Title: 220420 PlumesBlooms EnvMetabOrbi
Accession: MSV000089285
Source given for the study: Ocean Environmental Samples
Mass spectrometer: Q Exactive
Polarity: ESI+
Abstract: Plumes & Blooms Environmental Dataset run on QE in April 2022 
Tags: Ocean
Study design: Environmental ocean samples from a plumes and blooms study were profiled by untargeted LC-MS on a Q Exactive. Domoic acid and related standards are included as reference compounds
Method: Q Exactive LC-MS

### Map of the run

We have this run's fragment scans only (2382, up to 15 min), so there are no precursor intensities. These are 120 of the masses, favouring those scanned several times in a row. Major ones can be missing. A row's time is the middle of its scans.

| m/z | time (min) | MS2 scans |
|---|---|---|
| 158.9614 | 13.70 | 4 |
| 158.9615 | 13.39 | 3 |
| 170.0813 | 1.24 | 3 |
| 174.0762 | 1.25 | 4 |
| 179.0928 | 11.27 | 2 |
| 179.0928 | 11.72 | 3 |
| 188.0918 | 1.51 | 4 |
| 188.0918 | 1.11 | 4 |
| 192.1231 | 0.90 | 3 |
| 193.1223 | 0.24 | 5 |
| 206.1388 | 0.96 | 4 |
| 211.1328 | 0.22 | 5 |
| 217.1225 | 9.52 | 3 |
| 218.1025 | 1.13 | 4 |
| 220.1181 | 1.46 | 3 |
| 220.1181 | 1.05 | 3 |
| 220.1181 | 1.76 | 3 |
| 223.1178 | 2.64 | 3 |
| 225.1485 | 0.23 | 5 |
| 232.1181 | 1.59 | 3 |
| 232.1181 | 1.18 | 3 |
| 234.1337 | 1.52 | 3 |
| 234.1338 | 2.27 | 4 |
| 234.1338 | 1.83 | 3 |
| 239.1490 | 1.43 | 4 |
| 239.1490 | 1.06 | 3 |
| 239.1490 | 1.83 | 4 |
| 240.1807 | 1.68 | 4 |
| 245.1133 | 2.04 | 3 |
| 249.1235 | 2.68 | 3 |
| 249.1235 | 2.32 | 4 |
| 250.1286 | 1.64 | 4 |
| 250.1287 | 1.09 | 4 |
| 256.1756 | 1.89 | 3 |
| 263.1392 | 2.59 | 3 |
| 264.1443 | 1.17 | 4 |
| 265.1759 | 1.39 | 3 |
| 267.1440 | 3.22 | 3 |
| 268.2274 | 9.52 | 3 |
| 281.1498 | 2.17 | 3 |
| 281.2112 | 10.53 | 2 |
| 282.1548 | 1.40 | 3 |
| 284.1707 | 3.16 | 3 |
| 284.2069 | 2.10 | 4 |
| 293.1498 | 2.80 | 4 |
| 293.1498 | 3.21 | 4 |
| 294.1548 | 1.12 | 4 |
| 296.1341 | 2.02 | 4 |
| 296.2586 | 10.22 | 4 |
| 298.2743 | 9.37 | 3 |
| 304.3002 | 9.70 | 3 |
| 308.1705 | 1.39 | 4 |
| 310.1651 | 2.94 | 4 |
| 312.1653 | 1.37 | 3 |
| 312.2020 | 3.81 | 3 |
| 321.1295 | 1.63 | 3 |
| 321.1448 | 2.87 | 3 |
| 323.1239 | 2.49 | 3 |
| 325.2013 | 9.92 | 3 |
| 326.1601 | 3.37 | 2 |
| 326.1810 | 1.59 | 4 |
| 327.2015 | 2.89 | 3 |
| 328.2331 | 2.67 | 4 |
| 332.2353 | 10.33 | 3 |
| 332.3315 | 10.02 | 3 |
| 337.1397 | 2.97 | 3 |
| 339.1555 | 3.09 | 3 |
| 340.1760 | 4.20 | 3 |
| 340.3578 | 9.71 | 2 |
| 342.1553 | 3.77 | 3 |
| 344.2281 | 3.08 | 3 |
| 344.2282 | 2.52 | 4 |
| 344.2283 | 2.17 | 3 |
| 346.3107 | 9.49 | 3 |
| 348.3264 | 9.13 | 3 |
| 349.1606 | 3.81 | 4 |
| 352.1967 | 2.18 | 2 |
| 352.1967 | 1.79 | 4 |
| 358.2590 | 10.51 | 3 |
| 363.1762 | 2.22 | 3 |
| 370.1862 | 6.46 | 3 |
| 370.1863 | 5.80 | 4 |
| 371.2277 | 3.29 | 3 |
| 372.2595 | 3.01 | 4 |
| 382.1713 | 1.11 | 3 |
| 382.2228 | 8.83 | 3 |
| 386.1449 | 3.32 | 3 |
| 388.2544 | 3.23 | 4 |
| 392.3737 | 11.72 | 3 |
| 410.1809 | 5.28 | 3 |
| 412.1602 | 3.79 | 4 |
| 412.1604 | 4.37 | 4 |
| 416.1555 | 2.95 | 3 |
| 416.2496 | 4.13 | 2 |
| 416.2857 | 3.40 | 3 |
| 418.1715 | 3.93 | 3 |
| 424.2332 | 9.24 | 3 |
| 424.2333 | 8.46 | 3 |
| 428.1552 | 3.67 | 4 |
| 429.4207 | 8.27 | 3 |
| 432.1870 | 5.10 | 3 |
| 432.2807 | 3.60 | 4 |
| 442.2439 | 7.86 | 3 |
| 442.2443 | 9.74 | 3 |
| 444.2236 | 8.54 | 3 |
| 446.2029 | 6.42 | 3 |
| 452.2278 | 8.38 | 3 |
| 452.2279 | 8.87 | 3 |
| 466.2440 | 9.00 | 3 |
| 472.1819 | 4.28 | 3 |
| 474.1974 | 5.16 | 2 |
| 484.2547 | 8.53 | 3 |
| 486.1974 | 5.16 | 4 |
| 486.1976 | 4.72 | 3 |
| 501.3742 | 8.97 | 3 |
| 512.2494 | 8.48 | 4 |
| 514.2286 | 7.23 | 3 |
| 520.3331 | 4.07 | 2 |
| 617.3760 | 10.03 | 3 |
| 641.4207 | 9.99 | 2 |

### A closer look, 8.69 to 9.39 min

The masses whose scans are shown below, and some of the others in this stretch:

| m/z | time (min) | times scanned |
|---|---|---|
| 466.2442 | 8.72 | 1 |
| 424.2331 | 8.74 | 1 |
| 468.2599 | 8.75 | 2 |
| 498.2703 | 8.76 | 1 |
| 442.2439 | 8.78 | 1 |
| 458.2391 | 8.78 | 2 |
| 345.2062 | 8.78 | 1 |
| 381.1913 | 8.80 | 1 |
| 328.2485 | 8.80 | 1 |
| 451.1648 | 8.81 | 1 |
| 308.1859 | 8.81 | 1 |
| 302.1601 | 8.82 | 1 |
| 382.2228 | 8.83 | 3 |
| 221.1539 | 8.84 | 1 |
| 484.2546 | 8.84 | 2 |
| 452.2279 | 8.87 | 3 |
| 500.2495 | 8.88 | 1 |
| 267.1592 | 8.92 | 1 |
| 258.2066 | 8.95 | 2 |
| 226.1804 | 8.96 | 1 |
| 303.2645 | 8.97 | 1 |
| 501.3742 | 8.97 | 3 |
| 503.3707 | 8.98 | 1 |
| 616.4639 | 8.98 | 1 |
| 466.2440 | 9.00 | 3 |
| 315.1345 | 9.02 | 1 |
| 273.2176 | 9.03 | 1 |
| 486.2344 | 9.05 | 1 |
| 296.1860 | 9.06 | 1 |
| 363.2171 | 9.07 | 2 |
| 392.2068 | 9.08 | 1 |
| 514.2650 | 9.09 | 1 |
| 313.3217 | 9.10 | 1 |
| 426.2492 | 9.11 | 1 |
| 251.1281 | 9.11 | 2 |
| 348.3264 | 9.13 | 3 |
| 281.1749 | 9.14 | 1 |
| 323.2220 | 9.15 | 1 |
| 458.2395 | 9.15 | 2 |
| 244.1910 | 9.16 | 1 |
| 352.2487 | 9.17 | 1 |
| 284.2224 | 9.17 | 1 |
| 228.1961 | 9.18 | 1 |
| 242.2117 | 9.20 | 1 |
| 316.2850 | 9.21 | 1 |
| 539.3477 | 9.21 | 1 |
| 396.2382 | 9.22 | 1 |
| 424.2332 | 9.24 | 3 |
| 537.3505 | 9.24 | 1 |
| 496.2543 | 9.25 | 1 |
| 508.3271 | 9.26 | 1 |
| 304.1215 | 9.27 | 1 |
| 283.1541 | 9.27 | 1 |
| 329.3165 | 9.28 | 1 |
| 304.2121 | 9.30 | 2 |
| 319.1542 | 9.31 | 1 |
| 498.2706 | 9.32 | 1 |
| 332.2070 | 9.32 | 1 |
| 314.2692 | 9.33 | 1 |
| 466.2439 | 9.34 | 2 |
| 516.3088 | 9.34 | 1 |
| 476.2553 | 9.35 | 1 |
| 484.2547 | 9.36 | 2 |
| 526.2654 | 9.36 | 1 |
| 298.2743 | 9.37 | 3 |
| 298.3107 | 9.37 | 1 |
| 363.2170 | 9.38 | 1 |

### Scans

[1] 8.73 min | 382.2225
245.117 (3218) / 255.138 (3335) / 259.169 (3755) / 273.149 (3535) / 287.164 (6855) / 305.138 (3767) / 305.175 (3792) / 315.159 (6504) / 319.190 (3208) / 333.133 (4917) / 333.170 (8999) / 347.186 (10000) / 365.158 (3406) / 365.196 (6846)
C20H32NO6+; most likely C20H28O6 as [M+NH4]+. No structure assigned. Confidence 0.97.
Assigned peaks: 255.138: C17H19O2+; 259.169: C17H23O2+ (loss of C3H9NO4); 273.149: C17H21O3+; 287.164: C18H23O3+; 305.138: C17H21O5+; 305.175: C18H25O4+ (loss of C2H7NO2); 315.159: C19H23O4+; 319.190: C19H27O4+ (loss of CH5NO2); 333.170: C19H25O5+; 347.186: C20H27O5+ (loss of H2O + NH3); 365.196: C20H29O6+ (loss of NH3)

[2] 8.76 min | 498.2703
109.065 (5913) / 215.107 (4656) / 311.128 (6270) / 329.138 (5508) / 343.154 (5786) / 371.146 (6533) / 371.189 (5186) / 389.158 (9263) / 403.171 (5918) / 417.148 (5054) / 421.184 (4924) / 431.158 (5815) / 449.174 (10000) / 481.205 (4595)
Tentative composition C25H40NO9+. Much of the strong signal is not assigned to this ion.

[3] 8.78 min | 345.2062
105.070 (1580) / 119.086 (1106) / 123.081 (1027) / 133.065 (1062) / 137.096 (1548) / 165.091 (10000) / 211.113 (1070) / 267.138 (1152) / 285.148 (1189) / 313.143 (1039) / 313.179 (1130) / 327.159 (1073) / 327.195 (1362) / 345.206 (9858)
Composition C21H29O4+; not identified further. Confidence 1.00.
Assigned peaks: 105.070: C8H9+; 119.086: C9H11+; 123.081: C8H11O+; 133.065: C9H9O+; 137.096: C9H13O+; 165.091: C10H13O2+ (loss of C11H16O2); 211.113: C15H15O+ (loss of C6H14O3); 267.138: C18H19O2+; 285.148: C18H21O3+ (loss of C3H8O); 313.179: C20H25O3+ (loss of CH4O); 327.195: C21H27O3+ (loss of H2O); 345.206: C21H29O4+ (precursor)

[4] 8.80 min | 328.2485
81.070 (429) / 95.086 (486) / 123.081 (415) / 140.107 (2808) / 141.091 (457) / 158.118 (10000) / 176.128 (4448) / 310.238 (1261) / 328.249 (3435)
[M+H]+ of C18H33NO4; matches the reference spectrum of CC(C)CC1NC(=O)CCCCCCCC(C)OC(=O)CC1O.
Assigned peaks: 123.081: C8H11O+; 140.107: C8H14NO+ (loss of C10H20O3); 158.118: C8H16NO2+ (loss of C10H18O2); 176.128: C8H18NO3+ (loss of C10H16O); 310.238: C18H32NO3+ (loss of H2O); 328.249: C18H34NO4+ (precursor)

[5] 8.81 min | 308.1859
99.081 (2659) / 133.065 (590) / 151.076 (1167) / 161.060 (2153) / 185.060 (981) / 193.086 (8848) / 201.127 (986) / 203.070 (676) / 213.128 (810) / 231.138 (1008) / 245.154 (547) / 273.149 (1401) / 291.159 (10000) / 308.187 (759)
C17H26NO4+; most likely C17H22O4 as [M+NH4]+. No structure assigned. Confidence 0.99.
Assigned peaks: 99.081: C6H11O+; 133.065: C9H9O+ (loss of C8H17NO3); 151.076: C9H11O2+ (loss of C8H15NO2); 161.060: C10H9O2+ (loss of C7H17NO2); 193.086: C11H13O3+ (loss of C6H13NO); 201.127: C14H17O+ (loss of C3H9NO3); 213.128: C15H17O+; 231.138: C15H19O2+ (loss of C2H7NO2); 245.154: C16H21O2+ (loss of CH5NO2); 273.149: C17H21O3+ (loss of H2O + NH3); 291.159: C17H23O4+ (loss of NH3); 308.187: C17H26NO4+ (precursor)

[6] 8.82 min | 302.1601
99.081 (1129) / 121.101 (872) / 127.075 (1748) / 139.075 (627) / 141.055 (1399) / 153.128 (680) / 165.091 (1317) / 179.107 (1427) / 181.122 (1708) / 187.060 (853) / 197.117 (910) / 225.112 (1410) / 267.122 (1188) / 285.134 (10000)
C14H24NO6+; most likely C14H20O6 as [M+NH4]+. No structure assigned. Confidence 0.99.
Assigned peaks: 99.081: C6H11O+; 121.101: C9H13+ (loss of C5H11NO6); 127.075: C7H11O2+ (loss of C7H13NO4); 139.075: C8H11O2+ (loss of C6H13NO4); 141.055: C7H9O3+ (loss of C7H15NO3); 153.128: C10H17O+ (loss of C4H7NO5); 165.091: C10H13O2+ (loss of C4H11NO4); 179.107: C11H15O2+ (loss of C3H9NO4); 181.122: C11H17O2+ (loss of C3H7NO4); 187.060: C8H11O5+ (loss of C6H13NO); 197.117: C11H17O3+ (loss of C3H7NO3); 225.112: C12H17O4+ (loss of C2H7NO2); 267.122: C14H19O5+ (loss of H2O + NH3); 285.134: C14H21O6+ (loss of NH3)

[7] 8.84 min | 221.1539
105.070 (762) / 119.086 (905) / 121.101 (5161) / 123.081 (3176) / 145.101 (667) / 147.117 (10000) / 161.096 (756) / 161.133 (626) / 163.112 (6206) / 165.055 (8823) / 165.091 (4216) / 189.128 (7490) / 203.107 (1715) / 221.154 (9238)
Composition C14H21O2+; not identified further. Confidence 1.00.
Assigned peaks: 105.070: C8H9+ (loss of C6H12O2); 119.086: C9H11+ (loss of C5H10O2); 121.101: C9H13+ (loss of C5H8O2); 123.081: C8H11O+ (loss of C6H10O); 145.101: C11H13+ (loss of C3H8O2); 147.117: C11H15+ (loss of C3H6O2); 161.096: C11H13O+ (loss of C3H8O); 161.133: C12H17+ (loss of C2H4O2); 163.112: C11H15O+ (loss of C3H6O); 165.091: C10H13O2+ (loss of C4H8); 189.128: C13H17O+ (loss of CH4O); 221.154: C14H21O2+ (precursor)

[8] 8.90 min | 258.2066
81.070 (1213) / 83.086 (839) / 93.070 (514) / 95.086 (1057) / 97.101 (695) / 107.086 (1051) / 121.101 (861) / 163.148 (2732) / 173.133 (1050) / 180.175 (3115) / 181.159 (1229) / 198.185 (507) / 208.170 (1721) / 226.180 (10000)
Composition C14H28NO3+; not identified further. Confidence 1.00.
Assigned peaks: 81.070: C6H9+ (loss of C8H19NO3); 83.086: C6H11+ (loss of C8H17NO3); 93.070: C7H9+; 95.086: C7H11+ (loss of C7H17NO3); 97.101: C7H13+ (loss of C7H15NO3); 107.086: C8H11+; 121.101: C9H13+; 163.148: C12H19+; 173.133: C13H17+; 180.175: C12H22N+ (loss of C2H6O3); 181.159: C12H21O+ (loss of C2H7NO2); 198.185: C12H24NO+ (loss of C2H4O2); 208.170: C13H22NO+; 226.180: C13H24NO2+ (loss of CH4O)

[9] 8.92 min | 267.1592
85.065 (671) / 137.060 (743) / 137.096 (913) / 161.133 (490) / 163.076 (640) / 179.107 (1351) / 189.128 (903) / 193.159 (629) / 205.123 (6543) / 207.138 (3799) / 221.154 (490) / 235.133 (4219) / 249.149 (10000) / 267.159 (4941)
Composition C15H23O4+; not identified further. Confidence 0.99.
Assigned peaks: 85.065: C5H9O+ (loss of C10H14O3); 137.060: C8H9O2+ (loss of C7H14O2); 137.096: C9H13O+ (loss of C6H10O3); 161.133: C12H17+ (loss of C3H6O4); 163.076: C10H11O2+ (loss of C5H12O2); 179.107: C11H15O2+ (loss of C4H8O2); 189.128: C13H17O+ (loss of C2H6O3); 193.159: C13H21O+ (loss of C2H2O3); 205.123: C13H17O2+ (loss of C2H6O2); 207.138: C13H19O2+ (loss of C2H4O2); 221.154: C14H21O2+ (loss of CH2O2); 235.133: C14H19O3+ (loss of CH4O); 249.149: C15H21O3+ (loss of H2O); 267.159: C15H23O4+ (precursor)

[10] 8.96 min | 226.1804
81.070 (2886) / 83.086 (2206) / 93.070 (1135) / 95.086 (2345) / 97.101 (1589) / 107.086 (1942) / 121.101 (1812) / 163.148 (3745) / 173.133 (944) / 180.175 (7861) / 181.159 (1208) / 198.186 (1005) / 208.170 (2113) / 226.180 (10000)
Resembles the [M+H-H2O]+ spectrum of Brassylic acid (O=C(O)CCCCCCCCCCCC(=O)O, m/z 227.1642); the precursor differs by +HN -O. Ion formula C13H24NO2+. Most simply O replaced by NH (such as acid to amide), position undetermined. The link is tentative.
Assigned peaks: 81.070: C6H9+ (loss of C7H15NO2); 83.086: C6H11+ (loss of C7H13NO2); 93.070: C7H9+ (loss of C6H15NO2); 95.086: C7H11+ (loss of C6H13NO2); 97.101: C7H13+ (loss of C6H11NO2); 107.086: C8H11+ (loss of C5H13NO2); 121.101: C9H13+ (loss of C4H11NO2); 163.148: C12H19+ (loss of CH5NO2); 173.133: C13H17+ (loss of 2 H2O + NH3); 180.175: C12H22N+ (loss of CH2O2); 181.159: C12H21O+ (loss of CH3NO); 208.170: C13H22NO+ (loss of H2O); 226.180: C13H24NO2+ (precursor)

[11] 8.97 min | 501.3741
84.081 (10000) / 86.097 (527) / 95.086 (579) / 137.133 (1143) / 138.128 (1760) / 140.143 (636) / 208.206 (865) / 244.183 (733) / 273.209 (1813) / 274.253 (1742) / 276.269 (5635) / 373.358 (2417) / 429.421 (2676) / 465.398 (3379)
Losses from the precursor: HCl to 465.398. Low-mass fragments fit 140.143 C9H18N+, 138.128 C9H16N+, 137.133 C10H17+, 95.086 C7H11+, 86.097 C5H12N+, 84.081 C5H10N+. Possible markers: 84.081 (lysine or pipecolate immonium).

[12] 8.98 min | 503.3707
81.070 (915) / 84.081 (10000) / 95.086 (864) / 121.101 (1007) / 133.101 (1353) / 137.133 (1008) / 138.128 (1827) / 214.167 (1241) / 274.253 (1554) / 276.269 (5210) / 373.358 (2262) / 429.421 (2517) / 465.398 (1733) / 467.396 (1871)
Low-mass fragments fit 138.128 C9H16N+, 137.133 C10H17+, 133.101 C10H13+, 121.101 C9H13+, 95.086 C7H11+, 84.081 C5H10N+, 81.070 C6H9+. Possible markers: 84.081 (lysine or pipecolate immonium).

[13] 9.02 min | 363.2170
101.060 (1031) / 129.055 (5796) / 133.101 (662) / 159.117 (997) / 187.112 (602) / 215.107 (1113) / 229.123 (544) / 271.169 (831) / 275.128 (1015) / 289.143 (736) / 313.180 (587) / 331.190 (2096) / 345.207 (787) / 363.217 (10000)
Composition C21H31O5+; not identified further. Confidence 1.00.
Assigned peaks: 101.060: C5H9O2+; 129.055: C6H9O3+; 133.101: C10H13+; 159.117: C12H15+; 187.112: C13H15O+ (loss of C8H16O4); 215.107: C14H15O2+ (loss of C7H16O3); 229.123: C15H17O2+ (loss of C6H14O3); 271.169: C18H23O2+ (loss of C3H8O3); 275.128: C16H19O4+ (loss of C5H12O); 289.143: C17H21O4+ (loss of C4H10O); 313.180: C20H25O3+; 331.190: C20H27O4+ (loss of CH4O); 345.207: C21H29O4+ (loss of H2O); 363.217: C21H31O5+ (precursor)

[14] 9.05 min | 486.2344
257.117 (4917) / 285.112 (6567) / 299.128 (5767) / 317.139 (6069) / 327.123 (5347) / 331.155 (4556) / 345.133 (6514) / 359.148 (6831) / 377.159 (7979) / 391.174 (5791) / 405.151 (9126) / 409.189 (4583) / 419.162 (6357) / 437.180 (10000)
Composition C23H36NO10+; not identified further.

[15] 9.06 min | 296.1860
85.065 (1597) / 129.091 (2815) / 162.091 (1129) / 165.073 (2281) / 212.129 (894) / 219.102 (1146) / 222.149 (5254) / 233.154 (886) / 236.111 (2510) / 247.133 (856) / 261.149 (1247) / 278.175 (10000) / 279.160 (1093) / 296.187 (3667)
Composition C16H26NO4+; not identified further. Confidence 1.00.
Assigned peaks: 85.065: C5H9O+; 129.091: C7H13O2+ (loss of C9H13NO2); 162.091: C10H12NO+ (loss of C6H14O3); 212.129: C11H18NO3+ (loss of C5H8O); 219.102: C13H15O3+; 222.149: C13H20NO2+ (loss of C3H6O2); 233.154: C15H21O2+ (loss of CH5NO2); 247.133: C15H19O3+; 261.149: C16H21O3+ (loss of H2O + NH3); 278.175: C16H24NO3+ (loss of H2O); 279.160: C16H23O4+ (loss of NH3); 296.187: C16H26NO4+ (precursor)

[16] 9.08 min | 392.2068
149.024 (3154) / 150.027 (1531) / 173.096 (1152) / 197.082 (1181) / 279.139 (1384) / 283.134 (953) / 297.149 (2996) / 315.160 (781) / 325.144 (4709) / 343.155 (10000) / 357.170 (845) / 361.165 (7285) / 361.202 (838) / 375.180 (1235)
C21H30NO6+; most likely C21H26O6 as [M+NH4]+. No structure assigned. Confidence 0.99.
Assigned peaks: 149.024: C8H5O3+; 173.096: C12H13O+; 197.082: C10H13O4+ (loss of C11H17NO2); 283.134: C18H19O3+; 297.149: C19H21O3+; 315.160: C19H23O4+ (loss of C2H7NO2); 325.144: C20H21O4+; 343.155: C20H23O5+; 357.170: C21H25O5+ (loss of H2O + NH3); 361.165: C20H25O6+ (loss of CH5N); 375.180: C21H27O6+ (loss of NH3)

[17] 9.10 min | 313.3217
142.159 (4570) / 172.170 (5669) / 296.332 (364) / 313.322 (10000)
C19H41N2O+; most likely C19H40N2O as [M+H]+. No structure assigned. Confidence 0.98.
Candidates for C19H40N2O [M+H]+, with the chance of each: CCCCCCCCNCCC(=O)NCCCCCCCC (in silico), p=0.10; other, p=0.90
Assigned peaks: 142.159: C9H20N+ (loss of C10H21NO); 172.170: C10H22NO+ (loss of C9H19N); 313.322: C19H41N2O+ (precursor)

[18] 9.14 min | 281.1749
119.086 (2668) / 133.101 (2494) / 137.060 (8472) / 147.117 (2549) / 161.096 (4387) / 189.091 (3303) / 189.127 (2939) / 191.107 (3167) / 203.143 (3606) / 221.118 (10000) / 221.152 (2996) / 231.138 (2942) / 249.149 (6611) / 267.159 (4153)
C16H25O4+; most likely C16H24O4 as [M+H]+. No structure assigned. Confidence 0.85.
Assigned peaks: 119.086: C9H11+ (loss of C7H14O4); 133.101: C10H13+ (loss of C6H12O4); 137.060: C8H9O2+ (loss of C8H16O2); 147.117: C11H15+ (loss of C5H10O4); 161.096: C11H13O+ (loss of C5H12O3); 189.127: C13H17O+ (loss of C3H8O3); 191.107: C12H15O2+ (loss of C4H10O2); 203.143: C14H19O+ (loss of C2H6O3); 221.118: C13H17O3+ (loss of C3H8O); 231.138: C15H19O2+; 249.149: C15H21O3+ (loss of CH4O); 267.159: C15H23O4+ (loss of CH2)

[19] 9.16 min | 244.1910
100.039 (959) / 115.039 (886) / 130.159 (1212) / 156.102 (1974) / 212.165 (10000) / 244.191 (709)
C13H26NO3+; most likely C13H25NO3 as [M+H]+. No structure assigned. Confidence 0.99.
Candidates for C13H25NO3 [M+H]+, with the chance of each: methyl 4-[bis(2-methylpropyl)amino]-4-oxobutanoate, COC(=O)CCC(=O)N(CC(C)C)CC(C)C, p=0.24; CCCCN(CCCC)C(=O)CCC(=O)OC (in silico), p=0.15; other, p=0.61
Assigned peaks: 100.039: C4H6NO2+ (loss of C9H20O); 115.039: C5H7O3+ (loss of C8H19N); 130.159: C8H20N+ (loss of C5H6O3); 156.102: C8H14NO2+ (loss of C5H12O); 212.165: C12H22NO2+ (loss of CH4O); 244.191: C13H26NO3+ (precursor)

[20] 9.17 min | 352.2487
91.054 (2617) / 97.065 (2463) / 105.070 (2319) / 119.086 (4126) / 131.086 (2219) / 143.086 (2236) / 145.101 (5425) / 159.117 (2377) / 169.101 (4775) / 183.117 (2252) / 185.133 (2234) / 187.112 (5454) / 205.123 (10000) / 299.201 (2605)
C20H34NO4+; most likely C20H30O4 as [M+NH4]+. No structure assigned. Confidence 0.99.
Assigned peaks: 91.054: C7H7+; 97.065: C6H9O+; 105.070: C8H9+; 119.086: C9H11+; 131.086: C10H11+; 143.086: C11H11+; 145.101: C11H13+; 159.117: C12H15+ (loss of C8H19NO4); 169.101: C13H13+; 183.117: C14H15+; 185.133: C14H17+; 187.112: C13H15O+; 205.123: C13H17O2+ (loss of C7H17NO2); 299.201: C20H27O2+ (loss of 2 H2O + NH3)

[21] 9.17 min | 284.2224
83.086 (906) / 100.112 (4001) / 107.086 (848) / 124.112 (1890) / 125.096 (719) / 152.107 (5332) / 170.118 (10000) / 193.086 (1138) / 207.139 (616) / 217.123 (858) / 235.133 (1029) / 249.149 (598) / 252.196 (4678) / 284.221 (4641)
C16H30NO3+; most likely C16H29NO3 as [M+H]+. No structure assigned. Confidence 0.94. Class: Fatty Acyls.
Assigned peaks: 83.086: C6H11+; 100.112: C6H14N+ (loss of C10H16O3); 107.086: C8H11+ (loss of C8H19NO3); 124.112: C8H14N+ (loss of C8H16O3); 125.096: C8H13O+ (loss of C8H17NO2); 152.107: C9H14NO+ (loss of C7H16O2); 170.118: C9H16NO2+ (loss of C7H14O); 207.139: C13H19O2+; 252.196: C15H26NO2+ (loss of CH4O); 284.221: C16H30NO3+ (precursor)

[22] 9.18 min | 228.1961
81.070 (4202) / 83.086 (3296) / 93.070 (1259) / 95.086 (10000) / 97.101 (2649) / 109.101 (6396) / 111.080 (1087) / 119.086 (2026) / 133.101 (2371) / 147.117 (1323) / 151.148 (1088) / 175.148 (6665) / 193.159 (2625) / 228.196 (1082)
Composition C13H26NO2+; not identified further. Confidence 1.00.
Assigned peaks: 81.070: C6H9+ (loss of C7H17NO2); 83.086: C6H11+ (loss of C7H15NO2); 93.070: C7H9+; 95.086: C7H11+ (loss of C6H15NO2); 97.101: C7H13+ (loss of C6H13NO2); 109.101: C8H13+ (loss of C5H13NO2); 111.080: C7H11O+ (loss of C6H15NO); 119.086: C9H11+; 133.101: C10H13+; 147.117: C11H15+; 151.148: C11H19+ (loss of C2H7NO2); 175.148: C13H19+ (loss of 2 H2O + NH3); 193.159: C13H21O+ (loss of H2O + NH3); 228.196: C13H26NO2+ (precursor)

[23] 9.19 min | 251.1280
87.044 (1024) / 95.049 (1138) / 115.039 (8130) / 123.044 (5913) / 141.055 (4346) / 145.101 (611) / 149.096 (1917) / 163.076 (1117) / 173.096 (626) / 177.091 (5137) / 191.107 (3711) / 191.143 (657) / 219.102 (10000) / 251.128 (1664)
C14H19O4+; most likely C14H18O4 as [M+H]+. No structure assigned. Confidence 0.85.
Assigned peaks: 87.044: C4H7O2+ (loss of C10H12O2); 95.049: C6H7O+ (loss of C8H12O3); 115.039: C5H7O3+ (loss of C9H12O); 123.044: C7H7O2+ (loss of C7H12O2); 141.055: C7H9O3+ (loss of C7H10O); 145.101: C11H13+ (loss of C3H6O4); 149.096: C10H13O+ (loss of C4H6O3); 163.076: C10H11O2+ (loss of C4H8O2); 173.096: C12H13O+ (loss of C2H6O3); 177.091: C11H13O2+ (loss of C3H6O2); 191.107: C12H15O2+ (loss of C2H4O2); 219.102: C13H15O3+ (loss of CH4O); 251.128: C14H19O4+ (precursor)

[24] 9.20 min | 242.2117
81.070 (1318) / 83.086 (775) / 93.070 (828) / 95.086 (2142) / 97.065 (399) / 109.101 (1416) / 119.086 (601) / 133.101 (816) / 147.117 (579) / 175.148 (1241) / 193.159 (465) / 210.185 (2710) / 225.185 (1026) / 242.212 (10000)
Composition C14H28NO2+; not identified further. Confidence 1.00.
Assigned peaks: 81.070: C6H9+ (loss of C8H19NO2); 83.086: C6H11+ (loss of C8H17NO2); 93.070: C7H9+; 95.086: C7H11+ (loss of C7H17NO2); 97.065: C6H9O+ (loss of C8H19NO); 109.101: C8H13+ (loss of C6H15NO2); 119.086: C9H11+; 133.101: C10H13+; 147.117: C11H15+; 175.148: C13H19+; 193.159: C13H21O+; 210.185: C13H24NO+ (loss of CH4O); 225.185: C14H25O2+ (loss of NH3); 242.212: C14H28NO2+ (precursor)

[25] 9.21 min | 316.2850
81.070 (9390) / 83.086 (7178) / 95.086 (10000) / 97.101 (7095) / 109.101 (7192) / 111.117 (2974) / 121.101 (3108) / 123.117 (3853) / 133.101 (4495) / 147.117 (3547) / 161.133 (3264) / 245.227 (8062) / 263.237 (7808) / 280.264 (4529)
Composition C18H38NO3+; not identified further. Confidence 1.00.
Assigned peaks: 81.070: C6H9+; 83.086: C6H11+; 95.086: C7H11+; 97.101: C7H13+; 109.101: C8H13+; 111.117: C8H15+; 121.101: C9H13+; 123.117: C9H15+; 133.101: C10H13+; 147.117: C11H15+; 161.133: C12H17+; 245.227: C18H29+; 263.237: C18H31O+ (loss of 2 H2O + NH3); 280.264: C18H34NO+ (loss of 2 H2O)

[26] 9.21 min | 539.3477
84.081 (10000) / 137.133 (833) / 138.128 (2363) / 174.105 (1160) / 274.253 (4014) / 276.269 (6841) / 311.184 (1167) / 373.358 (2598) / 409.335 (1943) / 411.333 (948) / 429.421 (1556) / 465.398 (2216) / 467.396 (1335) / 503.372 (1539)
Losses from the precursor: HCl to 503.372. Low-mass fragments fit 138.128 C9H16N+, 137.133 C10H17+, 84.081 C5H10N+. Possible markers: 84.081 (lysine or pipecolate immonium).

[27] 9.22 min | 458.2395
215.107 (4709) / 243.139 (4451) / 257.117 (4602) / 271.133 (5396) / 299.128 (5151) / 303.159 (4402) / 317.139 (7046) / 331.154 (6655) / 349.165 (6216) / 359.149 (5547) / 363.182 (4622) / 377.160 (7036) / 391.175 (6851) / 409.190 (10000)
C22H36NO9+; most likely C22H32O9 as [M+NH4]+. No structure assigned. Confidence 0.88.
Assigned peaks: 215.107: C14H15O2+; 243.139: C16H19O2+; 331.154: C19H23O5+; 349.165: C19H25O6+; 359.149: C20H23O6+; 377.160: C20H25O7+; 391.175: C21H27O7+

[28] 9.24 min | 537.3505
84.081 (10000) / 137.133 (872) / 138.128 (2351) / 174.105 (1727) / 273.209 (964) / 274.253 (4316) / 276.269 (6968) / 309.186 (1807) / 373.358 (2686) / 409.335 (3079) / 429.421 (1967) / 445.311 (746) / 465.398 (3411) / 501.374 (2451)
Losses from the precursor: HCl to 501.374. Low-mass fragments fit 138.128 C9H16N+, 137.133 C10H17+, 84.081 C5H10N+. Possible markers: 84.081 (lysine or pipecolate immonium).

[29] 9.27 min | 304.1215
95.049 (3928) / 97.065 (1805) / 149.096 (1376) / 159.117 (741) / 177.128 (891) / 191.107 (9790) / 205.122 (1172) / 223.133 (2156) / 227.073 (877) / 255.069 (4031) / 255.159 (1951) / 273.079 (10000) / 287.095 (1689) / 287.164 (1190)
Tentative composition C13H22NO5S+. Confidence 0.59.
Assigned peaks: 95.049: C6H7O+; 97.065: C6H9O+; 149.096: C10H13O+ (loss of C3H9NO4S); 159.117: C12H15+; 177.128: C12H17O+ (loss of CH5NO4S); 191.107: C12H15O2+; 205.122: C13H17O2+; 223.133: C13H19O3+ (loss of H3NO2S); 227.073: C11H15O3S+ (loss of C2H7NO2); 255.069: C12H15O4S+; 273.079: C12H17O5S+ (loss of CH5N); 287.095: C13H19O5S+ (loss of NH3)

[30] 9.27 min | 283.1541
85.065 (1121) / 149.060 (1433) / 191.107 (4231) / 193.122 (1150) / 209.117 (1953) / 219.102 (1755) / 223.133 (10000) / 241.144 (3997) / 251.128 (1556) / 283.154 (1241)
Composition C15H23O5+; not identified further. Confidence 1.00.
Assigned peaks: 85.065: C5H9O+ (loss of C10H14O4); 149.060: C9H9O2+ (loss of C6H14O3); 191.107: C12H15O2+ (loss of C3H8O3); 193.122: C12H17O2+ (loss of C3H6O3); 209.117: C12H17O3+ (loss of C3H6O2); 219.102: C13H15O3+; 223.133: C13H19O3+ (loss of C2H4O2); 241.144: C13H21O4+ (loss of C2H2O); 251.128: C14H19O4+ (loss of CH4O); 283.154: C15H23O5+ (precursor)

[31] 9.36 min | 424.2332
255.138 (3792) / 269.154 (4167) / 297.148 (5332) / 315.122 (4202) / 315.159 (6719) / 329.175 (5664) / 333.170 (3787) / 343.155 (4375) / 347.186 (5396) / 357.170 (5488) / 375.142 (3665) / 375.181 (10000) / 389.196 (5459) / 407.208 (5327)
C22H34NO7+; most likely C22H30O7 as [M+NH4]+. No structure assigned. Confidence 0.98.
Assigned peaks: 297.148: C19H21O3+; 315.159: C19H23O4+; 329.175: C20H25O4+; 333.170: C19H25O5+ (loss of C3H9NO2); 343.155: C20H23O5+; 347.186: C20H27O5+ (loss of C2H7NO2); 357.170: C21H25O5+; 375.181: C21H27O6+; 389.196: C22H29O6+ (loss of H2O + NH3); 407.208: C22H31O7+ (loss of NH3)

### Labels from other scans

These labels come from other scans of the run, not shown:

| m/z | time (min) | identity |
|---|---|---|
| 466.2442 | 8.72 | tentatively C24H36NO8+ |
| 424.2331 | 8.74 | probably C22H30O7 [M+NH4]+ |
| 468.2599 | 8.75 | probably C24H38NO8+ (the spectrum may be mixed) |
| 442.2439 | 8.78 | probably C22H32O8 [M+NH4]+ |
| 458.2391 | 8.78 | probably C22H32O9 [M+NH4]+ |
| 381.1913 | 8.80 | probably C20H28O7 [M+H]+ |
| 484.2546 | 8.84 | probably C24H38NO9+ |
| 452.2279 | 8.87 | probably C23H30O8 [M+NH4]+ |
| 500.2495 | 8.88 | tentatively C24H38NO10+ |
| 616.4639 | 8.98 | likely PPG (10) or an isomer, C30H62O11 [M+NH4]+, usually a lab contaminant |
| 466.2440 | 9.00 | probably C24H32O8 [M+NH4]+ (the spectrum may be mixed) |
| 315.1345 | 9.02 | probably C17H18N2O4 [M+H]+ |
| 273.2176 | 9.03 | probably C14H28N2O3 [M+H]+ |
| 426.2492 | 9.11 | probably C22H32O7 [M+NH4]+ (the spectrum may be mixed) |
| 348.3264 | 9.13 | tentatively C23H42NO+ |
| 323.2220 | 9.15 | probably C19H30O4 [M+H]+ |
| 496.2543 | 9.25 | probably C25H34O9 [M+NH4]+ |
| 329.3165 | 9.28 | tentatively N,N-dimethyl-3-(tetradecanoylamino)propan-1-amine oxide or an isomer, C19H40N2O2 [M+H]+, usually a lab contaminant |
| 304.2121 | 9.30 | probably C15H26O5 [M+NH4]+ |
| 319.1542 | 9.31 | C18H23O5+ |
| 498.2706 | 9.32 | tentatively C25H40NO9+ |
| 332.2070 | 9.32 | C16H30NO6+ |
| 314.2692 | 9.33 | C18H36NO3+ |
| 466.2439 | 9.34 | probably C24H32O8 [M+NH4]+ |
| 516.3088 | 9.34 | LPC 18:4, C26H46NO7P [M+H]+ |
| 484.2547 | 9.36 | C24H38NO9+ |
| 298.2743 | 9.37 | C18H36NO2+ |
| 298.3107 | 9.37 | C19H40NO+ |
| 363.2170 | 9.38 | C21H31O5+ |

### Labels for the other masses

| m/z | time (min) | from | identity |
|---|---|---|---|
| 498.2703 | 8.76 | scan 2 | tentatively C25H40NO9+ (the spectrum may be mixed) |
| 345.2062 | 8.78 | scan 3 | C21H29O4+ |
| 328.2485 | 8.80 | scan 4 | putatively CC(C)CC1NC(=O)CCCCCCCC(C)OC(=O)CC1O, C18H33NO4 [M+H]+ |
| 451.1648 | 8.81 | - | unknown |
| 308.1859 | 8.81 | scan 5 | probably C17H22O4 [M+NH4]+ |
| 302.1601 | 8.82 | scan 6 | probably C14H20O6 [M+NH4]+ |
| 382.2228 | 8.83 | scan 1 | probably C20H28O6 [M+NH4]+ |
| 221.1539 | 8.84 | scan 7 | C14H21O2+ |
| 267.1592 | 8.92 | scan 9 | C15H23O4+ |
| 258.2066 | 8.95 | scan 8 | C14H28NO3+ |
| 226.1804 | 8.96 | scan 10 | C13H24NO2+ |
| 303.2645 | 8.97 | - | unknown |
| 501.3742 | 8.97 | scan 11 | unknown |
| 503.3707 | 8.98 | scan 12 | unknown |
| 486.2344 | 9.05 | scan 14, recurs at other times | probably C23H36NO10+ (perhaps background, or a peak's tail) |
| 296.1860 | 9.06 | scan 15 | C16H26NO4+ |
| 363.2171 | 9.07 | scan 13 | C21H31O5+ |
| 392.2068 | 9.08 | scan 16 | probably C21H26O6 [M+NH4]+ |
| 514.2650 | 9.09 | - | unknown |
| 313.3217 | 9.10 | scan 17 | probably C19H40N2O [M+H]+ |
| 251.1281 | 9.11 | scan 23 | probably C14H18O4 [M+H]+ |
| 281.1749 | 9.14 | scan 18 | probably C16H24O4 [M+H]+ |
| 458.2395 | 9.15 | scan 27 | probably C22H32O9 [M+NH4]+ |
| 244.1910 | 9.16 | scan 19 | probably C13H25NO3 [M+H]+ |
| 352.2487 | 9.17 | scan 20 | probably C20H30O4 [M+NH4]+ |
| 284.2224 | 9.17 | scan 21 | probably C16H29NO3 [M+H]+ |
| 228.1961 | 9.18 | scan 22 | C13H26NO2+ |
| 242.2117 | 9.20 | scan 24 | C14H28NO2+ |
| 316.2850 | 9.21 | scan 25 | C18H38NO3+ |
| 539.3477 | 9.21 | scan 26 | unknown |
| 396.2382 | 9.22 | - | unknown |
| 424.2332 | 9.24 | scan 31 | probably C22H30O7 [M+NH4]+ |
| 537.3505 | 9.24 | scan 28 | unknown |
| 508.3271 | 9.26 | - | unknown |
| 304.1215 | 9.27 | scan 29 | tentatively C13H22NO5S+ |
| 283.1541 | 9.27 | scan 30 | C15H23O5+ |
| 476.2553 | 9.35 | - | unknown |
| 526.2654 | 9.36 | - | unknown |